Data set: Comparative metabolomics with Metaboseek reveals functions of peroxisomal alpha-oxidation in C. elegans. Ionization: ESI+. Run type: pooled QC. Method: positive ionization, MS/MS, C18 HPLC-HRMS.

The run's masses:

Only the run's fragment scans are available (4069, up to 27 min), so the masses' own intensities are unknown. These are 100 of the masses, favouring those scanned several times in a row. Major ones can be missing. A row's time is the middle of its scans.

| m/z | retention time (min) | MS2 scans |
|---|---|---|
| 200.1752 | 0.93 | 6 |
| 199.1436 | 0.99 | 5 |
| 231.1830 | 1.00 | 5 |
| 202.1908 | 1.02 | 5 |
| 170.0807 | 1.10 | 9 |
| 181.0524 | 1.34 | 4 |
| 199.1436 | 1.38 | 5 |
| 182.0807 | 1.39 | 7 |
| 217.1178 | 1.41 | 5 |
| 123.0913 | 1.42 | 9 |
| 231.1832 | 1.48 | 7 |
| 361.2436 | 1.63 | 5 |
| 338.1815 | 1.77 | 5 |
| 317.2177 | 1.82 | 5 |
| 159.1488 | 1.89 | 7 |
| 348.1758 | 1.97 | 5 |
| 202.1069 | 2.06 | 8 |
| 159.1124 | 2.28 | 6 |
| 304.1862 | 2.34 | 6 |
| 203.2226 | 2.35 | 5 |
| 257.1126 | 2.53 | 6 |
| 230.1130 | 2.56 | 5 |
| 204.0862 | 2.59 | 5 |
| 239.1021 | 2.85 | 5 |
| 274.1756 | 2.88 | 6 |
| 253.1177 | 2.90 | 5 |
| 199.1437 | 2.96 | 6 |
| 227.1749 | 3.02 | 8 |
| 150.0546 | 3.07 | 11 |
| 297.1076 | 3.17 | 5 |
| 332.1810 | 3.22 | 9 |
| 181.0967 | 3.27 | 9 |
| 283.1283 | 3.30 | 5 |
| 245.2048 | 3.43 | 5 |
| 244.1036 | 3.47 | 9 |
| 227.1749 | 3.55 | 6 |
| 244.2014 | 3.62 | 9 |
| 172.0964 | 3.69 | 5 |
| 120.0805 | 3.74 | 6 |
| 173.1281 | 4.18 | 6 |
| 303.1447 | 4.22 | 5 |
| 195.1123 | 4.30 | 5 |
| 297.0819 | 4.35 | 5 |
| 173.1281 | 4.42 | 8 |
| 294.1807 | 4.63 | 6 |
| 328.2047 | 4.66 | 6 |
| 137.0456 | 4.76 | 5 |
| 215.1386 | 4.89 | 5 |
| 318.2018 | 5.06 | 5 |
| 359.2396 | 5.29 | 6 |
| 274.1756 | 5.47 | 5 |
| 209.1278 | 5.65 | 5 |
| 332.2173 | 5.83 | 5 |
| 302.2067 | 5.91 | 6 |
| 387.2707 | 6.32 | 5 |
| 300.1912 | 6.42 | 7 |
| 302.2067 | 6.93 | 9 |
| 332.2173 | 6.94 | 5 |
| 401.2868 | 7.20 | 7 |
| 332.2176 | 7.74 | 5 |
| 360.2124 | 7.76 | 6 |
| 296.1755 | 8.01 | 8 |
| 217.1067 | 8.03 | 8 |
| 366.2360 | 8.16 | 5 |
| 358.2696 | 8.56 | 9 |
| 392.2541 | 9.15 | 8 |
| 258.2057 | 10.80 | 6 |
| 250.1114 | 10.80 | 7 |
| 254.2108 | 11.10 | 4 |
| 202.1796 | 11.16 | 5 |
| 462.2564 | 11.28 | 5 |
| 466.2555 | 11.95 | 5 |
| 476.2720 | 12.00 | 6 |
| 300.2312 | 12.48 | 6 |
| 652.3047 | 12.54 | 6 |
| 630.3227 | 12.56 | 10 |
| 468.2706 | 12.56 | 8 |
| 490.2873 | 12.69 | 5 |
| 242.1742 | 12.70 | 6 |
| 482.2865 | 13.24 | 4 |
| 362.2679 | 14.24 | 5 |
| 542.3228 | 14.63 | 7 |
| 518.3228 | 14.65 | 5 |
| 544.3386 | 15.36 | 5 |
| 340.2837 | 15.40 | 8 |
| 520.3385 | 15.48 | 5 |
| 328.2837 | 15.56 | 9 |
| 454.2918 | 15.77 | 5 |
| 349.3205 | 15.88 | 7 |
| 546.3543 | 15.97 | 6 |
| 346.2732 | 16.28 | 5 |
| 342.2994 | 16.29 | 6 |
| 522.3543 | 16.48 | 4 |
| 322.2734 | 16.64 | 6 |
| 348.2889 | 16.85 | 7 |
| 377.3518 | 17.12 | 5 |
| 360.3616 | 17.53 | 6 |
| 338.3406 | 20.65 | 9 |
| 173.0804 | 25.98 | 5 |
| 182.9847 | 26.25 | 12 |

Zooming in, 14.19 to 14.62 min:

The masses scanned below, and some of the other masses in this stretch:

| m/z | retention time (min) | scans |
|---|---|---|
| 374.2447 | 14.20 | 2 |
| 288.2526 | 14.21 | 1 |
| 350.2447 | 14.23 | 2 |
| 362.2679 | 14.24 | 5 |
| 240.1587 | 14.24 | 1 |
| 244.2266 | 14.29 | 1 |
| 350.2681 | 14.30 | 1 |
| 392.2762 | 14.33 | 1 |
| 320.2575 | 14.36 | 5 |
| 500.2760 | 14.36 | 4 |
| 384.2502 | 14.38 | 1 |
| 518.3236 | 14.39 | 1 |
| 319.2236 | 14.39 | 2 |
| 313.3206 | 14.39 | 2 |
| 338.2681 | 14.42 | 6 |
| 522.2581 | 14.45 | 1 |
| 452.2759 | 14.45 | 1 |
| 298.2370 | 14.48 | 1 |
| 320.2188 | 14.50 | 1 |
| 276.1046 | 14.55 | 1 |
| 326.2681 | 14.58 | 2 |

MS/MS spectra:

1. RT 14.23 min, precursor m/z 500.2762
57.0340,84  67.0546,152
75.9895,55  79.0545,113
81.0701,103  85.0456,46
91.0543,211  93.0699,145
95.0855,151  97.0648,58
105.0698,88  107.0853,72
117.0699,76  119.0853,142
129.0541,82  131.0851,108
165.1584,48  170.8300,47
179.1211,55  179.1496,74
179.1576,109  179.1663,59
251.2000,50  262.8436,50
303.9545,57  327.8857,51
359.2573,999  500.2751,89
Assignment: [M+H]+ of LPE 20:5, C25H42NO7P (rule-based lipid annotation).
Annotated peaks: 500.2751: C25H43NO7P+ precursor; 359.2573: C23H35O3+; 251.2000: C16H27O2+; 131.0851: C10H11+; 129.0541: C6H9O3+; 119.0853: C9H11+; 117.0699: C9H9+; 107.0853: C8H11+; 105.0698: C8H9+; 97.0648: C6H9O+; 95.0855: C7H11+; 93.0699: C7H9+; 91.0543: C7H7+; 81.0701: C6H9+; 79.0545: C6H7+; 67.0546: C5H7+; 57.0340: C3H5O+

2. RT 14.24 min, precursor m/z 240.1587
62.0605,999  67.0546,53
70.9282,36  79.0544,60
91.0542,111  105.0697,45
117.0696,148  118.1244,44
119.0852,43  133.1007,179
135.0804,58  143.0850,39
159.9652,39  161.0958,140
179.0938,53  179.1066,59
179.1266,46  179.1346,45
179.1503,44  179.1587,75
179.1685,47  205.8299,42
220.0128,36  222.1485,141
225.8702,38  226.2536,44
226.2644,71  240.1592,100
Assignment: Tentatively the lipid NAE 11:3;O (C13H21NO3, [M+H]+).
Annotated peaks: 240.1592: C13H22NO3+ precursor; 222.1485: C13H20NO2+ (loss of H2O); 179.1066: C11H15O2+ (loss of C2H7NO); 161.0958: C11H13O+; 135.0804: C9H11O+; 133.1007: C10H13+; 119.0852: C9H11+; 117.0696: C9H9+; 105.0697: C8H9+; 91.0542: C7H7+; 79.0544: C6H7+; 67.0546: C5H7+; 62.0605: C2H8NO+

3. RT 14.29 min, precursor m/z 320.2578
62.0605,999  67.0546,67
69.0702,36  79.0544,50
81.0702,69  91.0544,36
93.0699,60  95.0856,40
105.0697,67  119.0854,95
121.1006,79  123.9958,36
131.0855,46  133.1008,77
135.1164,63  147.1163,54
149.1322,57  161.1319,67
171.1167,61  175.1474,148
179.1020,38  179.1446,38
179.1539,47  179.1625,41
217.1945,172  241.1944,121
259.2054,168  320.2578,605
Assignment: N-acylethanolamine; NAE 18:4; C20H33NO2; [M+H]+.
Annotated peaks: 320.2578: C20H34NO2+ precursor; 259.2054: C18H27O+ (loss of C2H7NO); 241.1944: C18H25+; 217.1945: C16H25+; 175.1474: C13H19+; 171.1167: C13H15+; 161.1319: C12H17+; 149.1322: C11H17+; 147.1163: C11H15+; 135.1164: C10H15+; 133.1008: C10H13+; 131.0855: C10H11+; 121.1006: C9H13+; 119.0854: C9H11+; 105.0697: C8H9+; 93.0699: C7H9+; 81.0702: C6H9+; 79.0544: C6H7+; 67.0546: C5H7+; 62.0605: C2H8NO+

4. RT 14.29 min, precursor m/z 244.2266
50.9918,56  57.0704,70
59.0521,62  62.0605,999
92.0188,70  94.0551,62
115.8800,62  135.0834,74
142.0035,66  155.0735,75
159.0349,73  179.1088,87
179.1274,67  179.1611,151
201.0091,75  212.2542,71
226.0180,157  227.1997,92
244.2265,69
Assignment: NAE 12:0, C14H29NO2, [M+H]+; N-acylethanolamine by its class-specific fragments.
Annotated peaks: 244.2265: C14H30NO2+ precursor; 227.1997: C14H27O2+ (loss of NH3); 62.0605: C2H8NO+; 57.0704: C4H9+

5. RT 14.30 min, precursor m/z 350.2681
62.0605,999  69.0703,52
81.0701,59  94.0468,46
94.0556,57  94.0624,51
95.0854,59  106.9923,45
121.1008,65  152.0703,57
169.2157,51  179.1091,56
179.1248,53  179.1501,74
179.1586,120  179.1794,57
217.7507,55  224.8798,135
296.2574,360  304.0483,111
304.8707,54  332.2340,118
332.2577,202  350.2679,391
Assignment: The ion is C21H36NO3+.
Annotated peaks: 350.2679: C21H36NO3+ precursor; 332.2577: C21H34NO2+ (loss of H2O); 332.2340: C21H32O3+•; 296.2574: C18H34NO2+ (loss of C3H2O); 179.1794: C13H23+; 152.0703: C8H10NO2+; 121.1008: C9H13+; 95.0854: C7H11+; 81.0701: C6H9+; 69.0703: C5H9+; 62.0605: C2H8NO+

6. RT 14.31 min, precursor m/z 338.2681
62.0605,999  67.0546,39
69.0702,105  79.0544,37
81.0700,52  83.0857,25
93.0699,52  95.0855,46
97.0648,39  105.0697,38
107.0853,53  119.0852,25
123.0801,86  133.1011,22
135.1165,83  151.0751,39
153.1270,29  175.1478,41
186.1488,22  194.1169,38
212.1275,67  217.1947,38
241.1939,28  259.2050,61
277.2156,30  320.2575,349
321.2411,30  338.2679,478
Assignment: Tentatively the lipid NAE 18:3;O (C20H35NO3, [M+H]+).
Annotated peaks: 338.2679: C20H36NO3+ precursor; 320.2575: C20H34NO2+ (loss of H2O); 259.2050: C18H27O+; 212.1275: C11H18NO3+; 175.1478: C13H19+; 135.1165: C10H15+; 123.0801: C8H11O+; 107.0853: C8H11+; 95.0855: C7H11+; 93.0699: C7H9+; 81.0700: C6H9+; 69.0702: C5H9+; 62.0605: C2H8NO+

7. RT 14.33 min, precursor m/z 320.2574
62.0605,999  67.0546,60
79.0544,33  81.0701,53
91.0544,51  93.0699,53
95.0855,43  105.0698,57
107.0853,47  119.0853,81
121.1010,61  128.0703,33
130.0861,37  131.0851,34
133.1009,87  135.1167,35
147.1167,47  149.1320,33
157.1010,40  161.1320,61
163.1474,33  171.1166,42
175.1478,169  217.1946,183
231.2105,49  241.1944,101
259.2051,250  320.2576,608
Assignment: NAE 18:4, C20H33NO2, [M+H]+; N-acylethanolamine by its class-specific fragments.
Annotated peaks: 320.2576: C20H34NO2+ precursor; 259.2051: C18H27O+ (loss of C2H7NO); 241.1944: C18H25+; 231.2105: C17H27+ (loss of C3H7NO2); 217.1946: C16H25+; 175.1478: C13H19+; 171.1166: C13H15+; 161.1320: C12H17+; 157.1010: C12H13+; 147.1167: C11H15+; 133.1009: C10H13+; 121.1010: C9H13+; 119.0853: C9H11+; 107.0853: C8H11+; 105.0698: C8H9+; 95.0855: C7H11+; 93.0699: C7H9+; 91.0544: C7H7+; 81.0701: C6H9+; 67.0546: C5H7+; 62.0605: C2H8NO+

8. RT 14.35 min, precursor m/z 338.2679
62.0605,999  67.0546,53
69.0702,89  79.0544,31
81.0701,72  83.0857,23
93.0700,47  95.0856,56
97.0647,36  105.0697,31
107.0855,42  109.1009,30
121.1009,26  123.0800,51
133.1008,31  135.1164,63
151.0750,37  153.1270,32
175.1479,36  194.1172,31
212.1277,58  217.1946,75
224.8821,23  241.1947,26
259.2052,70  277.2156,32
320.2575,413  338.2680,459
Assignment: Tentatively the lipid NAE 18:3;O (C20H35NO3, [M+H]+).
Annotated peaks: 338.2680: C20H36NO3+ precursor; 320.2575: C20H34NO2+ (loss of H2O); 259.2052: C18H27O+; 217.1946: C16H25+; 212.1277: C11H18NO3+; 135.1164: C10H15+; 123.0800: C8H11O+; 107.0855: C8H11+; 95.0856: C7H11+; 93.0700: C7H9+; 81.0701: C6H9+; 69.0702: C5H9+; 67.0546: C5H7+; 62.0605: C2H8NO+

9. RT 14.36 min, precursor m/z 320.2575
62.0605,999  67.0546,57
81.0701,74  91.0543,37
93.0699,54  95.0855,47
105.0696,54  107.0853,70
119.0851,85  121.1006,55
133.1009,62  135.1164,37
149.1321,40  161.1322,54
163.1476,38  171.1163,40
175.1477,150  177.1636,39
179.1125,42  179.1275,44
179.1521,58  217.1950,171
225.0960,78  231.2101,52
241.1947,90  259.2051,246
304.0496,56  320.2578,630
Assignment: Lipid: NAE 18:4 (C20H33NO2, [M+H]+).
Annotated peaks: 320.2578: C20H34NO2+ precursor; 259.2051: C18H27O+ (loss of C2H7NO); 241.1947: C18H25+; 231.2101: C17H27+ (loss of C3H7NO2); 217.1950: C16H25+; 175.1477: C13H19+; 161.1322: C12H17+; 149.1321: C11H17+; 133.1009: C10H13+; 121.1006: C9H13+; 119.0851: C9H11+; 107.0853: C8H11+; 105.0696: C8H9+; 95.0855: C7H11+; 93.0699: C7H9+; 81.0701: C6H9+; 67.0546: C5H7+; 62.0605: C2H8NO+

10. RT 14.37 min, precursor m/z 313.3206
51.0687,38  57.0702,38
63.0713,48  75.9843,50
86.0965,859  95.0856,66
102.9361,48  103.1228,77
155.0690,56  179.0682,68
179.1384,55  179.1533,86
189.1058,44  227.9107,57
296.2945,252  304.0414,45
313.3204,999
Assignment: Ion C19H41N2O+, likely [M+H]+ of C19H40N2O; structure open. This scan alone may not settle the call.
Annotated peaks: 313.3204: C19H41N2O+ precursor; 296.2945: C19H38NO+ (loss of NH3); 103.1228: C5H15N2+; 95.0856: C7H11+; 86.0965: C5H12N+; 57.0702: C4H9+

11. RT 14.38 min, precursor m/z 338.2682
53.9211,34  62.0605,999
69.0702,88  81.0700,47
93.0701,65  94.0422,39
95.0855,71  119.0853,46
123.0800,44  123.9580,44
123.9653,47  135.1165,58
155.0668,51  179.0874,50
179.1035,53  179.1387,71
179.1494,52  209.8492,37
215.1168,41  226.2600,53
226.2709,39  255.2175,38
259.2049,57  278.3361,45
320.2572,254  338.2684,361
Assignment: Tentatively the lipid NAE 18:3;O (C20H35NO3, [M+H]+).
Annotated peaks: 338.2684: C20H36NO3+ precursor; 320.2572: C20H34NO2+ (loss of H2O); 259.2049: C18H27O+; 135.1165: C10H15+; 123.0800: C8H11O+; 119.0853: C9H11+; 95.0855: C7H11+; 93.0701: C7H9+; 81.0700: C6H9+; 69.0702: C5H9+; 62.0605: C2H8NO+

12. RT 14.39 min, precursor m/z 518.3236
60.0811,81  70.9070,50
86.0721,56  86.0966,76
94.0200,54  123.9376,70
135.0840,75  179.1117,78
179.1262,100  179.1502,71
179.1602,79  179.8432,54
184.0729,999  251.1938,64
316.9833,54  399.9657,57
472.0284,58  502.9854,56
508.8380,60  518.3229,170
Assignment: Tentatively the lipid LPC 18:3 (C26H48NO7P, [M+H]+).
Annotated peaks: 518.3229: C26H49NO7P+ precursor; 184.0729: C5H15NO4P+; 86.0966: C5H12N+; 60.0811: C3H10N+

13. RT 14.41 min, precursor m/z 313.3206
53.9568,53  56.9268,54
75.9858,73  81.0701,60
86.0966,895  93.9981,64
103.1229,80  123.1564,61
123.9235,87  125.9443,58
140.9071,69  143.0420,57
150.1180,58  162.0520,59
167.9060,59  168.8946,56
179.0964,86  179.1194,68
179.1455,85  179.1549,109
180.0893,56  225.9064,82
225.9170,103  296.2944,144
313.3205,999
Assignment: Ion C19H41N2O+, likely [M+H]+ of C19H40N2O; structure open.
Annotated peaks: 313.3205: C19H41N2O+ precursor; 296.2944: C19H38NO+ (loss of NH3); 103.1229: C5H15N2+; 86.0966: C5H12N+; 81.0701: C6H9+

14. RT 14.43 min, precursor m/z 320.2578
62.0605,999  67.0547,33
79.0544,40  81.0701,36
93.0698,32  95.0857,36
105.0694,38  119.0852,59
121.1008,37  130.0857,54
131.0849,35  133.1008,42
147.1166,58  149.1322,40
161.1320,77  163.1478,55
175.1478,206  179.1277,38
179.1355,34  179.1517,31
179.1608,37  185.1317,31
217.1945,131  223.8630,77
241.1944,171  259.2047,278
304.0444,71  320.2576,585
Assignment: N-acylethanolamine; NAE 18:4; C20H33NO2; [M+H]+. Double-bond position and branching are not determined.
Annotated peaks: 320.2576: C20H34NO2+ precursor; 259.2047: C18H27O+ (loss of C2H7NO); 241.1944: C18H25+; 217.1945: C16H25+; 175.1478: C13H19+; 163.1478: C12H19+; 161.1320: C12H17+; 147.1166: C11H15+; 133.1008: C10H13+; 130.0857: C6H12NO2+; 119.0852: C9H11+; 62.0605: C2H8NO+

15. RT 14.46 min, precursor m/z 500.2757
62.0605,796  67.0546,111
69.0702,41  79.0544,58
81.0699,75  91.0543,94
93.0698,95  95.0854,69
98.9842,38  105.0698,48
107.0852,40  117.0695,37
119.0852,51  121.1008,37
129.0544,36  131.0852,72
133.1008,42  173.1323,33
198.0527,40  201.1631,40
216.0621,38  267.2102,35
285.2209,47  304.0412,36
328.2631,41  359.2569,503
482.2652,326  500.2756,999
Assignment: [M+H]+ of LPE 20:5, C25H42NO7P (rule-based lipid annotation). Double-bond position and branching are not determined.
Annotated peaks: 500.2756: C25H43NO7P+ precursor; 482.2652: C25H41NO6P+ (loss of H2O); 359.2569: C23H35O3+; 328.2631: C22H34NO+; 285.2209: C20H29O+; 267.2102: C20H27+; 216.0621: C5H15NO6P+; 201.1631: C15H21+; 198.0527: C5H13NO5P+; 173.1323: C13H17+; 133.1008: C10H13+; 131.0852: C10H11+; 129.0544: C6H9O3+; 121.1008: C9H13+; 119.0852: C9H11+; 117.0695: C9H9+; 107.0852: C8H11+; 105.0698: C8H9+; 98.9842: H4O4P+; 95.0854: C7H11+; 93.0698: C7H9+; 91.0543: C7H7+; 81.0699: C6H9+; 79.0544: C6H7+; 69.0702: C5H9+; 67.0546: C5H7+; 62.0605: C2H8NO+

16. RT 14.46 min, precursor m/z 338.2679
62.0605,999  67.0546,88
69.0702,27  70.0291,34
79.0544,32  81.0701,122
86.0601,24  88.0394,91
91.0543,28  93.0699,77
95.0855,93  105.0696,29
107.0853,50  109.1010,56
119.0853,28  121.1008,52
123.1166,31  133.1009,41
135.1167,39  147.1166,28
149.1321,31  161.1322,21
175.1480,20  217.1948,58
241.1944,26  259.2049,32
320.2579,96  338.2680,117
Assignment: Tentatively the lipid NAE 18:3;O (C20H35NO3, [M+H]+).
Annotated peaks: 338.2680: C20H36NO3+ precursor; 320.2579: C20H34NO2+ (loss of H2O); 217.1948: C16H25+; 133.1009: C10H13+; 121.1008: C9H13+; 109.1010: C8H13+; 107.0853: C8H11+; 95.0855: C7H11+; 93.0699: C7H9+; 88.0394: C3H6NO2+; 81.0701: C6H9+; 67.0546: C5H7+; 62.0605: C2H8NO+

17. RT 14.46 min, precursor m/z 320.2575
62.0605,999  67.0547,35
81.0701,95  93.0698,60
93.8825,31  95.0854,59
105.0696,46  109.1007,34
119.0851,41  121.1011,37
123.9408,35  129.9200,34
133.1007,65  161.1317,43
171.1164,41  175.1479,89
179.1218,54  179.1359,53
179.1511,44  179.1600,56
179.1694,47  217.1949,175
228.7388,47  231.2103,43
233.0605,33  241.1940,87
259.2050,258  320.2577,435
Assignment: Level 3: NAE 18:4 | C20H33NO2 | [M+H]+. Double-bond position and branching are not determined.
Annotated peaks: 320.2577: C20H34NO2+ precursor; 259.2050: C18H27O+ (loss of C2H7NO); 241.1940: C18H25+; 231.2103: C17H27+ (loss of C3H7NO2); 217.1949: C16H25+; 175.1479: C13H19+; 171.1164: C13H15+; 161.1317: C12H17+; 133.1007: C10H13+; 119.0851: C9H11+; 105.0696: C8H9+; 95.0854: C7H11+; 93.0698: C7H9+; 81.0701: C6H9+; 62.0605: C2H8NO+

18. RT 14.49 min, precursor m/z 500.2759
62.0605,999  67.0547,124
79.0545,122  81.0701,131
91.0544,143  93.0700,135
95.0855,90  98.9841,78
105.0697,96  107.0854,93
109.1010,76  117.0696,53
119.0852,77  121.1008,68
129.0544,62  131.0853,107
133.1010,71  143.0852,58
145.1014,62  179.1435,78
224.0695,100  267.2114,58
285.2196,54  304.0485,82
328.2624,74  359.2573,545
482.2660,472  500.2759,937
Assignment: Level 3: LPE 20:5 | C25H42NO7P | [M+H]+.
Annotated peaks: 500.2759: C25H43NO7P+ precursor; 482.2660: C25H41NO6P+ (loss of H2O); 359.2573: C23H35O3+; 328.2624: C22H34NO+; 224.0695: C14H10NO2+; 179.1435: C12H19O+; 145.1014: C11H13+; 143.0852: C11H11+; 133.1010: C10H13+; 131.0853: C10H11+; 129.0544: C6H9O3+; 121.1008: C9H13+; 119.0852: C9H11+; 117.0696: C9H9+; 109.1010: C8H13+; 107.0854: C8H11+; 105.0697: C8H9+; 98.9841: H4O4P+; 95.0855: C7H11+; 93.0700: C7H9+; 91.0544: C7H7+; 81.0701: C6H9+; 79.0545: C6H7+; 67.0547: C5H7+; 62.0605: C2H8NO+

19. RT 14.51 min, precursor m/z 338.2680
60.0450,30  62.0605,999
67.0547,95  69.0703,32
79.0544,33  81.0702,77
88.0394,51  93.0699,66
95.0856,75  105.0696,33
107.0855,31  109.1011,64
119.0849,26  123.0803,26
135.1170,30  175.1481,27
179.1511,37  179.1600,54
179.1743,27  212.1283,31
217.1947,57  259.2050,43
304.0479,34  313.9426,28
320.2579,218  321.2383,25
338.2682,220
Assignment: Tentatively the lipid NAE 18:3;O (C20H35NO3, [M+H]+).
Annotated peaks: 338.2682: C20H36NO3+ precursor; 320.2579: C20H34NO2+ (loss of H2O); 259.2050: C18H27O+; 217.1947: C16H25+; 109.1011: C8H13+; 95.0856: C7H11+; 93.0699: C7H9+; 88.0394: C3H6NO2+; 81.0702: C6H9+; 67.0547: C5H7+; 62.0605: C2H8NO+

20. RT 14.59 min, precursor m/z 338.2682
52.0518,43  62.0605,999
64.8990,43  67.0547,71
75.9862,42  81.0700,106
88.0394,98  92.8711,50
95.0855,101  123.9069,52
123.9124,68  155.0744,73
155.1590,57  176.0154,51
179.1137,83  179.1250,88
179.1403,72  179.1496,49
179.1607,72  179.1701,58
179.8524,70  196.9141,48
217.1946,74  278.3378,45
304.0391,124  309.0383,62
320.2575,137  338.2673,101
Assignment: Tentatively the lipid NAE 18:3;O (C20H35NO3, [M+H]+).
Annotated peaks: 338.2673: C20H36NO3+ precursor; 320.2575: C20H34NO2+ (loss of H2O); 217.1946: C16H25+; 95.0855: C7H11+; 88.0394: C3H6NO2+; 81.0700: C6H9+; 67.0547: C5H7+; 62.0605: C2H8NO+

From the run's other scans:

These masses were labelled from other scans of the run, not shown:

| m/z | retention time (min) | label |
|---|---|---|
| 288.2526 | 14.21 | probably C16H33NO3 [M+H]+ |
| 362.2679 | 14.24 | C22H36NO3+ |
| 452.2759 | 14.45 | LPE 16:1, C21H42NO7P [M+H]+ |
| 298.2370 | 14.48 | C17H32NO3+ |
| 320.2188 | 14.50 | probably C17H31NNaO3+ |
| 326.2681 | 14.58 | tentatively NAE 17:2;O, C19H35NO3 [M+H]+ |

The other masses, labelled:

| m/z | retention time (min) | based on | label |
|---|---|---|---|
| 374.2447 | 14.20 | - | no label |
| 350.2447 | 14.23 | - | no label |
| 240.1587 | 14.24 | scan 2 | tentatively NAE 11:3;O, C13H21NO3 [M+H]+ |
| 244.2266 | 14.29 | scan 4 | NAE 12:0, C14H29NO2 [M+H]+ |
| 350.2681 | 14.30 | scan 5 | C21H36NO3+ |
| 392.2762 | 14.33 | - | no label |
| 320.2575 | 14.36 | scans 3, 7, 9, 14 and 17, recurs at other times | NAE 18:4, C20H33NO2 [M+H]+ (perhaps background, or a peak's tail) |
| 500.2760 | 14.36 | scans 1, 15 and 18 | LPE 20:5, C25H42NO7P [M+H]+ |
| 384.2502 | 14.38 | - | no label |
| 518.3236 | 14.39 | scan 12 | tentatively LPC 18:3, C26H48NO7P [M+H]+ |
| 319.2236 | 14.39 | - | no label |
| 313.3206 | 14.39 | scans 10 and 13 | probably C19H40N2O [M+H]+ |
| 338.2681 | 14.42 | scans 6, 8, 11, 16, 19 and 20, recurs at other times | tentatively NAE 18:3;O, C20H35NO3 [M+H]+ (perhaps background, or a peak's tail) |
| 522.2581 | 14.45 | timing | probably [M+Na]+ of the molecule that gives 500.2760 (LPE 20:5) |
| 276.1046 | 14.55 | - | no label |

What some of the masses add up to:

- At 14.36 min, 2 masses probably come from one molecule, LPE 20:5 (C25H42NO7P): 500.2760 [M+H]+ and 522.2581 [M+Na]+.